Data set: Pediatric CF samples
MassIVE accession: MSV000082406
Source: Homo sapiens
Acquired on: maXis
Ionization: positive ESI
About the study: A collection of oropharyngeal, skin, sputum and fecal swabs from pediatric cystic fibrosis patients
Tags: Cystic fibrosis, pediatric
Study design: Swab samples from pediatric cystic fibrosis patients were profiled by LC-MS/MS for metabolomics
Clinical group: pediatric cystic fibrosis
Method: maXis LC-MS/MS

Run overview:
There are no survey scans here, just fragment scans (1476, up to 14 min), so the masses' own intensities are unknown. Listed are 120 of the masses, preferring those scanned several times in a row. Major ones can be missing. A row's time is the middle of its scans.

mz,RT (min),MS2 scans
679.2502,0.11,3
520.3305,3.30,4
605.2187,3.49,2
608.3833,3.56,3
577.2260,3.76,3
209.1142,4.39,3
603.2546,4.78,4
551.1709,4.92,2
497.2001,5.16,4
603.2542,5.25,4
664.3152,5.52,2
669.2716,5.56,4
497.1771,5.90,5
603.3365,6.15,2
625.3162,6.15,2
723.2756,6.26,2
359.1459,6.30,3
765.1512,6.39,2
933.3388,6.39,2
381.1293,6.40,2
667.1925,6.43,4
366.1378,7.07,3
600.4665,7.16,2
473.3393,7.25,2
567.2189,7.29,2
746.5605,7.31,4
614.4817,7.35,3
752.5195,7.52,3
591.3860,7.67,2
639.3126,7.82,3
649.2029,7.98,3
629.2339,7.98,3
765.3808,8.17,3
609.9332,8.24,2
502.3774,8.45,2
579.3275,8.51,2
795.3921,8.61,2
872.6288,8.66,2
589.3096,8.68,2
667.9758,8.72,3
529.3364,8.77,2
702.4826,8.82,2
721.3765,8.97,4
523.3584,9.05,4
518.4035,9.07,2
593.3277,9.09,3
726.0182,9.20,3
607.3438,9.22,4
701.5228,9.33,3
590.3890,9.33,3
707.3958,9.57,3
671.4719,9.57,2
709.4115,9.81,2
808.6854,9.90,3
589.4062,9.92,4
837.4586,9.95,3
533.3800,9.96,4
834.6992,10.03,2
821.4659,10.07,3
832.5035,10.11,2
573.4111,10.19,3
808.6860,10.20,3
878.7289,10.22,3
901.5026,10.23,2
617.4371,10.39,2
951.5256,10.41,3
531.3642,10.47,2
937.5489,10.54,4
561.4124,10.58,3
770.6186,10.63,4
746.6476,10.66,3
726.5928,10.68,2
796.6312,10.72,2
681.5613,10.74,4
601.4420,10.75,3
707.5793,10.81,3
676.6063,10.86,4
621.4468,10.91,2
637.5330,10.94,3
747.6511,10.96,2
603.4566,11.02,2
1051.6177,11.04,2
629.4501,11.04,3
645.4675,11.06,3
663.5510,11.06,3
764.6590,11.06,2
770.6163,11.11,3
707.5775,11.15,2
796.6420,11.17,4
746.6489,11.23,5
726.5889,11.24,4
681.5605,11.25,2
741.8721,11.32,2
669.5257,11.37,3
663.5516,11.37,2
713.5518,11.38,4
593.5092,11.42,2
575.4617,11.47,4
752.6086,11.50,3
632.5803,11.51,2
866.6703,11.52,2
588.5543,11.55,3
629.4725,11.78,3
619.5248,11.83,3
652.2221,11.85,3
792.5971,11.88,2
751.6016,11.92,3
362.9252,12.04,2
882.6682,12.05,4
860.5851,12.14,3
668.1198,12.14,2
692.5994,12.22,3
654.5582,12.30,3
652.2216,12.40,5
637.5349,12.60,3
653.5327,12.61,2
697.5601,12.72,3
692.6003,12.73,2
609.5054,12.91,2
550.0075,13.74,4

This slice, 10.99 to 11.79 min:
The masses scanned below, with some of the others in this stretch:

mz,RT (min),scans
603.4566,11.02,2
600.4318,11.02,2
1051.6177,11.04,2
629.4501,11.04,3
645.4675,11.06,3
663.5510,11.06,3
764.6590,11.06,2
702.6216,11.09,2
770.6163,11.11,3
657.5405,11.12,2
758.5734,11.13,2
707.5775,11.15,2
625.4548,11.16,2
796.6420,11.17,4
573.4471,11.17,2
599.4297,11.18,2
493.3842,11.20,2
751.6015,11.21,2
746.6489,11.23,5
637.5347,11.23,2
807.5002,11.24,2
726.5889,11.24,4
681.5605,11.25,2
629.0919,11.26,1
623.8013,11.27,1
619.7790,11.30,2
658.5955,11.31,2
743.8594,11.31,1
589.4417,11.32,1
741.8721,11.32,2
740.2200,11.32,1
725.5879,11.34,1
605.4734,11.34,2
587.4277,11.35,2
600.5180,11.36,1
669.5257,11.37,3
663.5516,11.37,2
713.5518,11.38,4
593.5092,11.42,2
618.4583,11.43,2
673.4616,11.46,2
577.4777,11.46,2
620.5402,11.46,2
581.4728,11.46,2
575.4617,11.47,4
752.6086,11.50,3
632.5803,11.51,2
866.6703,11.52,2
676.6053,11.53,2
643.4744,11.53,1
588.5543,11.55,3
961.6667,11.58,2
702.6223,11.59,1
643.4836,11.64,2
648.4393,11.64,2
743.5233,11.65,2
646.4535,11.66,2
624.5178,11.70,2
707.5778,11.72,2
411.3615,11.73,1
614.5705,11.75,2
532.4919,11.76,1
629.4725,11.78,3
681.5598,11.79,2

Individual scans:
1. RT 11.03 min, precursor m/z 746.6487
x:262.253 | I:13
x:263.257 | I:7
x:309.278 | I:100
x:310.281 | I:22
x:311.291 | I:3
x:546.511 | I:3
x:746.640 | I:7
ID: Best ion formula, uncertain: C43H88NO8+. This ion alone may not settle the call. (p = 0.58).
Annotated peaks:
262.253 C18H32N+
309.278 C20H37O2+
746.640 C43H88NO8+ (precursor)

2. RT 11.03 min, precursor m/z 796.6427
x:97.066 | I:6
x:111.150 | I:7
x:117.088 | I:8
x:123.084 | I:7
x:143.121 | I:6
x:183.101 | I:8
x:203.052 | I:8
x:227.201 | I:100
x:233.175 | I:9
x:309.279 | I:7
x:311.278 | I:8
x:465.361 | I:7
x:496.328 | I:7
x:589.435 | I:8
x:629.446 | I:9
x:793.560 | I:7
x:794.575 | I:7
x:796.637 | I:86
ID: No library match. No formula scored well.

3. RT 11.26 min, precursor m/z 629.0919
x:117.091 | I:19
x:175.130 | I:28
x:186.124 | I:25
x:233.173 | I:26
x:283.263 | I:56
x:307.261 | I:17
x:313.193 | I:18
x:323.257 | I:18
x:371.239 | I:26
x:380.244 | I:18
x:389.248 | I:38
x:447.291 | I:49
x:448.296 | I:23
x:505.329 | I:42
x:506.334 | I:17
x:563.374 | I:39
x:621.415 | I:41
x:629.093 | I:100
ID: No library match. No formula scored well. Small ions: 117.091 C6H13O2+.

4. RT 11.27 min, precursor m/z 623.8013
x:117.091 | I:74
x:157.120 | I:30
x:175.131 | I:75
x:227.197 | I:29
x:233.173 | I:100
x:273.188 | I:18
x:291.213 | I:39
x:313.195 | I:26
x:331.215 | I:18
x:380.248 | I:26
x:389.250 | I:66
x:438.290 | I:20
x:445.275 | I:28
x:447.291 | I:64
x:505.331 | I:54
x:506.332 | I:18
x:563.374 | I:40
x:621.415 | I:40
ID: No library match. No formula scored well. Small ions: 117.091 C6H13O2+.

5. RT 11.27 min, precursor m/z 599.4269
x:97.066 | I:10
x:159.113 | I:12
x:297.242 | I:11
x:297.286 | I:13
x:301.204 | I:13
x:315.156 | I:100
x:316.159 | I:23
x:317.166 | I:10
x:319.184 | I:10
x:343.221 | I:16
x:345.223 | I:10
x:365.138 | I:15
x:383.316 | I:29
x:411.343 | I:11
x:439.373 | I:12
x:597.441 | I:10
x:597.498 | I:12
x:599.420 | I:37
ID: Best ion formula, uncertain: C37H59O6+. This scan alone may not settle the call.

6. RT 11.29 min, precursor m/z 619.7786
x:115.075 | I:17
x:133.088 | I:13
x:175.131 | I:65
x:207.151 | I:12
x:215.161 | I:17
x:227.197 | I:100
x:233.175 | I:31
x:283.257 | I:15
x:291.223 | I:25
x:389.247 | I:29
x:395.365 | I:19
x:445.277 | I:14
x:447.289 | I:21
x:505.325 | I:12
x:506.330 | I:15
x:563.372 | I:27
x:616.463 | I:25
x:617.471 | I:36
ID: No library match. No formula scored well. Small ions: 115.075 C6H11O2+.

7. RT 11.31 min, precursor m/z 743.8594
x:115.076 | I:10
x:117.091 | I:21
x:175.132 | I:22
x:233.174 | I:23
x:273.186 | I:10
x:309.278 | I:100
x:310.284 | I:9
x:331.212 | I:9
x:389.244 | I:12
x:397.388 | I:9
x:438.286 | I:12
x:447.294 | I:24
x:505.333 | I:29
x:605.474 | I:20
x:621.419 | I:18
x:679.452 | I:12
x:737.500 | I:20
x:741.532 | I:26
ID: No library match. No formula scored well. Small ions: 117.091 C6H13O2+, 115.076 C6H11O2+.

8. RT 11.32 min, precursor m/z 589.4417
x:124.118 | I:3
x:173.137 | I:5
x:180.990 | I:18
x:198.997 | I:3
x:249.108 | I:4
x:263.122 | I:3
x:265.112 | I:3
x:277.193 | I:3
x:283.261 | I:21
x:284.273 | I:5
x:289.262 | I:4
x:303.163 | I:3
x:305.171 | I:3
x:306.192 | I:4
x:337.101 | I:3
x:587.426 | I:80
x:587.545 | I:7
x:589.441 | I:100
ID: Best ion formula, uncertain: C36H61O6+. This scan alone may not settle the call.

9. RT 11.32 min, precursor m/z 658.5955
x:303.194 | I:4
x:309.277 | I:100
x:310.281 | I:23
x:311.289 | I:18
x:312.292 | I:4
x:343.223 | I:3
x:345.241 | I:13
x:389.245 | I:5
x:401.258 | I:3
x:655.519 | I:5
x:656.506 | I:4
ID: Best ion formula, uncertain: C39H80NO6+. (p = 0.59).
Annotated peaks:
309.277 C20H37O2+
Structure candidates for C39H76O6 [M+NH4]+, most likely first:
CCCCCCCCC=CCCCCCCCC(=O)OCCOCCOCCOCCOCCCCCCCCCCCCC (in silico) 15%
not listed 85%

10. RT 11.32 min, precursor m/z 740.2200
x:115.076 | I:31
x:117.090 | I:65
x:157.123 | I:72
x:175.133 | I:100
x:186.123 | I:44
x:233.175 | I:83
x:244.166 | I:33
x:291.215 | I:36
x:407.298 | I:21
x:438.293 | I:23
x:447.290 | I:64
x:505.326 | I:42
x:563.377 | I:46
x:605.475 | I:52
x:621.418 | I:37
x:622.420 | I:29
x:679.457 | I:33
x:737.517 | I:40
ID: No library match. No formula scored well. Small ions: 157.123 C9H17O2+.

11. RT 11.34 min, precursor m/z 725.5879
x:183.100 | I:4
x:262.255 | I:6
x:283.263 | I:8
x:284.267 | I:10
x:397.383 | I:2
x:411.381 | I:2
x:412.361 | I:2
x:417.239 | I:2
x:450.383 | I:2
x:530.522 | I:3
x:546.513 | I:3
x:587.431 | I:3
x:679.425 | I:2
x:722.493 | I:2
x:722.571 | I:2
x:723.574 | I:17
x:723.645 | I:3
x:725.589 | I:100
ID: Best ion formula, uncertain: C41H82NaO8+. This ion alone may not settle the call.

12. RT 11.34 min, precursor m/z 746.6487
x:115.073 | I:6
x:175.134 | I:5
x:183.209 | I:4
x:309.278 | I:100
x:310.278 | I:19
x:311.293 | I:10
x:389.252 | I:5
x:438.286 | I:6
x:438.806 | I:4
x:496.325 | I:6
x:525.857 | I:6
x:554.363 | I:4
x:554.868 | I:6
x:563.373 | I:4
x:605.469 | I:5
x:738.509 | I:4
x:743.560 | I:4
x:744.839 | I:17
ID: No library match. Tentative formulas, best first: C43H88NO8+ 0.10.

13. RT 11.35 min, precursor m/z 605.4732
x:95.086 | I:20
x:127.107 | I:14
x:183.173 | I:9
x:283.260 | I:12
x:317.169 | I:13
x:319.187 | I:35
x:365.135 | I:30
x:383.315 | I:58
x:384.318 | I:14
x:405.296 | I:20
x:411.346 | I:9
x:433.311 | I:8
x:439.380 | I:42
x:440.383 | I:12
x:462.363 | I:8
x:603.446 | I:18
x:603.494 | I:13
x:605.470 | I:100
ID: C35H66NaO6+; most likely C35H66O6 as [M+Na]+. No structure assigned.

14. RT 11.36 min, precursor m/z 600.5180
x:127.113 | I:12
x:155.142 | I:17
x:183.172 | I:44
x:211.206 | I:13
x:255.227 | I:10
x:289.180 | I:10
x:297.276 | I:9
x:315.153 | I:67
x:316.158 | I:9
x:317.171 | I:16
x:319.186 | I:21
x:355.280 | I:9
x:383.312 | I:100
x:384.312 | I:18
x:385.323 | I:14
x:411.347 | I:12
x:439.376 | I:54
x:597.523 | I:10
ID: Comes out with scan 13, and the two masses fit one molecule, C35H66O6, as [M+Na]+ there and [M+NH4]+ here. triacylglycerol; TG 32:0; C35H66O6; [M+NH4]+.
Annotated peaks:
155.142 C10H19O+
211.206 C14H27O+
289.180 C18H25O3+
384.312 C22H42NO4+
411.347 C25H47O4+ loss of C10H23NO2
439.376 C27H51O4+ loss of C8H19NO2

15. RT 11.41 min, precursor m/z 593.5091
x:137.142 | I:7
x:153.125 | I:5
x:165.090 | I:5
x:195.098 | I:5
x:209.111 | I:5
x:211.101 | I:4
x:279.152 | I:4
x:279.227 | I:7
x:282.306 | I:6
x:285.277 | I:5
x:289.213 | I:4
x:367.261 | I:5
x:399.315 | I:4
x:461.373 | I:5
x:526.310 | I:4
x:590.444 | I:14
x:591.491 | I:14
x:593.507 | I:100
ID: Best ion formula, uncertain: C35H70NaO5+. This ion alone may not settle the call.

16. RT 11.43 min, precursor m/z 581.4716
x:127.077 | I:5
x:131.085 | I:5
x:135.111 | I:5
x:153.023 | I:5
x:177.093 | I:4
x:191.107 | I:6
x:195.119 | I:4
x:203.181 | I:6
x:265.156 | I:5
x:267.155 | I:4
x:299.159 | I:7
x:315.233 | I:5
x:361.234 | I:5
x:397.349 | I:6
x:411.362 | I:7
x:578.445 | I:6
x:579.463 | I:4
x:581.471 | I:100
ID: Best ion formula, uncertain: C33H66NaO6+. This ion alone may not settle the call.

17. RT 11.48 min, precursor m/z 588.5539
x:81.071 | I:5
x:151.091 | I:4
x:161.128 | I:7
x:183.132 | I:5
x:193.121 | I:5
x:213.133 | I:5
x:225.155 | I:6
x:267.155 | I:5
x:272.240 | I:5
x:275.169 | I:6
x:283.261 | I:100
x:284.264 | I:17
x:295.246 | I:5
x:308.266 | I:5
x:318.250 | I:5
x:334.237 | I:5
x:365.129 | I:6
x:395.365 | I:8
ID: C35H74NO5+; most likely C35H70O5 as [M+NH4]+. No structure assigned. This scan alone may not settle the call. (p = 0.83).
Annotated peaks:
193.121 C12H17O2+
283.261 C18H35O2+
Structure candidates for C35H70O5 [M+NH4]+, most likely first:
2-[2-(2-tridecoxyethoxy)ethoxy]ethyl hexadecanoate, CCCCCCCCCCCCCCCC(=O)OCCOCCOCCOCCCCCCCCCCCCC 42%
not listed 58%

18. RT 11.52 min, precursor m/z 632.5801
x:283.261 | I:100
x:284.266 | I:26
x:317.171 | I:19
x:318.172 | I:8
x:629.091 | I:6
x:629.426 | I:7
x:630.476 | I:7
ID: Best ion formula, uncertain: C37H78NO6+. This scan alone may not settle the call.

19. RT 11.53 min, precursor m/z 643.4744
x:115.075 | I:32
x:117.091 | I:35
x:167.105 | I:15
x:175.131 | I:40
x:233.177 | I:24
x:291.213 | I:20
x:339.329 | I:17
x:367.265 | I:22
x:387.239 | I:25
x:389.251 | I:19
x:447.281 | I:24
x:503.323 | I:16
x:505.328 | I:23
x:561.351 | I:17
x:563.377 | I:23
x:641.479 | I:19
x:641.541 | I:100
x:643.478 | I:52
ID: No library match. No formula scored well. Small ions: 117.091 C6H13O2+, 115.075 C6H11O2+.

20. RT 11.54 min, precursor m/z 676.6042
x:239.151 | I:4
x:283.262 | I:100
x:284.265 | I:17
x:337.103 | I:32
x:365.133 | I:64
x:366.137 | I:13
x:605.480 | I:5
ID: [M+NH4]+ of C39H78O7; probably CCCCCCCCCCCCCCCC(=O)OCCOCCOCCOCCOCCOCCCCCCCCCCCCC or a near isomer.

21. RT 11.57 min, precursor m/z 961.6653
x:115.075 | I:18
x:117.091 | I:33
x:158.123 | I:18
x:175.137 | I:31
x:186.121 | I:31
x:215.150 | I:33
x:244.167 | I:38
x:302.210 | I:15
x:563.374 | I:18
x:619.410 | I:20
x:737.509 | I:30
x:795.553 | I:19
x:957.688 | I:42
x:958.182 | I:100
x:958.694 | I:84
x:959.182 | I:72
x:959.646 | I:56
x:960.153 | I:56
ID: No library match. No formula scored well. Small ions: 117.091 C6H13O2+, 115.075 C6H11O2+.

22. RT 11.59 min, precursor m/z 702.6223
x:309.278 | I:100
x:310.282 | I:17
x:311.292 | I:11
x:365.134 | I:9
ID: Best ion formula, uncertain: C41H84NO7+. (p = 0.55).
Annotated peaks:
309.278 C20H37O2+
311.292 C20H39O2+

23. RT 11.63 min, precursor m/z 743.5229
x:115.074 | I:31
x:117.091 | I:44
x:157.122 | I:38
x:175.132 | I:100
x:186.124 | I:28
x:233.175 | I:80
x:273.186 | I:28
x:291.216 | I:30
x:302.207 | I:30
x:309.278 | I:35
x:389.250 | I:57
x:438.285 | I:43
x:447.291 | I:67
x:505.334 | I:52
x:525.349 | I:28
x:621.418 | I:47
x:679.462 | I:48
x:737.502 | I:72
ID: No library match. No formula scored well. Small ions: 117.091 C6H13O2+.

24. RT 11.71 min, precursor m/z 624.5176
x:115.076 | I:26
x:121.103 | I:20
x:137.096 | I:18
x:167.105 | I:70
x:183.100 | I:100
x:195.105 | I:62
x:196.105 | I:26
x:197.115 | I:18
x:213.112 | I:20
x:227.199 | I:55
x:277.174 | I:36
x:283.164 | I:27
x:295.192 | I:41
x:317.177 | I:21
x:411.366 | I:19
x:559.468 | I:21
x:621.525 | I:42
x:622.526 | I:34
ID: Best ion formula, uncertain: C37H70NO6+. This scan alone may not settle the call.

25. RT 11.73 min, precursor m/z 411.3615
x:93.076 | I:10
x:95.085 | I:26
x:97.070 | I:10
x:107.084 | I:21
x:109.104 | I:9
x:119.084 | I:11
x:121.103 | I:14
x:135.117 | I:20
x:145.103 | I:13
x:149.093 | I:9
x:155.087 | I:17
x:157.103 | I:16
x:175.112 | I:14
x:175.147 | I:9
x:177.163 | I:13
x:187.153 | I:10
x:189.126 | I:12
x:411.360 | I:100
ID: Best ion formula, uncertain: C29H47O+.

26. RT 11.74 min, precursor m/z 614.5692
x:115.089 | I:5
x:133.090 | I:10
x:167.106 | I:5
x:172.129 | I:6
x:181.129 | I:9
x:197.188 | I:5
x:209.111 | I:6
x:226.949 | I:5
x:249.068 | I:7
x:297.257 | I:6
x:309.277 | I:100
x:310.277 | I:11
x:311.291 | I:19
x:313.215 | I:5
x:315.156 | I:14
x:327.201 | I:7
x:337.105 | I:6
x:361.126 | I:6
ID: Best ion formula, uncertain: C37H76NO5+.
Annotated peaks:
167.106 C10H15O2+
297.257 C22H33+
309.277 C20H37O2+

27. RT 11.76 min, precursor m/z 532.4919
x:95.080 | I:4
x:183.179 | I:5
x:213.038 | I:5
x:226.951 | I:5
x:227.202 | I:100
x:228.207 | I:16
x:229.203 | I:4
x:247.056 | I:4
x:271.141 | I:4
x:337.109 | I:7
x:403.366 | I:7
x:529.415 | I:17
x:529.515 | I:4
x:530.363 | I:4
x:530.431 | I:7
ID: The ion is C31H66NO5+. This scan alone may not settle the call.

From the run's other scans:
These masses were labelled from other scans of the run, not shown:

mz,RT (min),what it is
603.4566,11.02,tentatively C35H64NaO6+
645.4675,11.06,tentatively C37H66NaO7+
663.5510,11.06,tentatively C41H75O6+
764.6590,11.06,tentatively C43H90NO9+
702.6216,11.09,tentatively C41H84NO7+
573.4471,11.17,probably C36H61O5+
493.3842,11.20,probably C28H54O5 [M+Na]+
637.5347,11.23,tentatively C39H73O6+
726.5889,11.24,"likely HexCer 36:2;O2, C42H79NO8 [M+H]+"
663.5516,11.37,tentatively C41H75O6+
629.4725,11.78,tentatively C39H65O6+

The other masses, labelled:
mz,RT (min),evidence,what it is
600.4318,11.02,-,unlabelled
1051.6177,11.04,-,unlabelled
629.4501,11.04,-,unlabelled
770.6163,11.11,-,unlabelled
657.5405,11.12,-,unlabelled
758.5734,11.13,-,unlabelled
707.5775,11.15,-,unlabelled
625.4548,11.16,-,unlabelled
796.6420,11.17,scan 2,unlabelled
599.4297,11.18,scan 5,tentatively C37H59O6+
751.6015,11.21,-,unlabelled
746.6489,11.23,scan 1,tentatively C43H88NO8+
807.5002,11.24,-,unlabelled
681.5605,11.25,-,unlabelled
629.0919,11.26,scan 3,unlabelled
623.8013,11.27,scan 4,unlabelled
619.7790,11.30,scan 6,unlabelled
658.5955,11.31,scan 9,tentatively C39H80NO6+
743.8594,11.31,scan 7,unlabelled
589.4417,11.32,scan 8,tentatively C36H61O6+
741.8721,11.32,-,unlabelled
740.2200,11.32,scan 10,unlabelled
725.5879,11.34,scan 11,tentatively C41H82NaO8+
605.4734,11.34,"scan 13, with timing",probably [M+Na]+ of the molecule that gives 600.5180 (TG 32:0)
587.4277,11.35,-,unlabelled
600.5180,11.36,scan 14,"TG 32:0, C35H66O6 [M+NH4]+"
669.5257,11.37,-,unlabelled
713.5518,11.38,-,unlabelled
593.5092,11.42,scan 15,tentatively C35H70NaO5+
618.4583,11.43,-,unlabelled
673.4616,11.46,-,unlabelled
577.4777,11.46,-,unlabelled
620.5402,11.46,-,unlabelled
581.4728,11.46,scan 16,tentatively C33H66NaO6+
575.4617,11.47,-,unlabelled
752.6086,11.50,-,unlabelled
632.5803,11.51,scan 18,tentatively C37H78NO6+
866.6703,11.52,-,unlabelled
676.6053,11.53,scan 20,"likely CCCCCCCCCCCCCCCC(=O)OCCOCCOCCOCCOCCOCCCCCCCCCCCCC or an isomer, C39H78O7 [M+NH4]+, usually a lab contaminant"
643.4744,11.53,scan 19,unlabelled
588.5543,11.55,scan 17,probably C35H70O5 [M+NH4]+
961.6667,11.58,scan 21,unlabelled
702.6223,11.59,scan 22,tentatively C41H84NO7+
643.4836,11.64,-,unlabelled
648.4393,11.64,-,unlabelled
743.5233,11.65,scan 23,unlabelled
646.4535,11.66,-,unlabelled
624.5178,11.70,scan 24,tentatively C37H70NO6+
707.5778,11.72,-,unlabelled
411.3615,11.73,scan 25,tentatively C29H47O+
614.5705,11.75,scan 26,tentatively C37H76NO5+
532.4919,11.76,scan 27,probably C31H66NO5+
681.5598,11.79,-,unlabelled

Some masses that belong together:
- At 11.36 min, 2 masses probably come from one molecule, TG 32:0 (C35H66O6): 600.5180 [M+NH4]+ and 605.4734 [M+Na]+.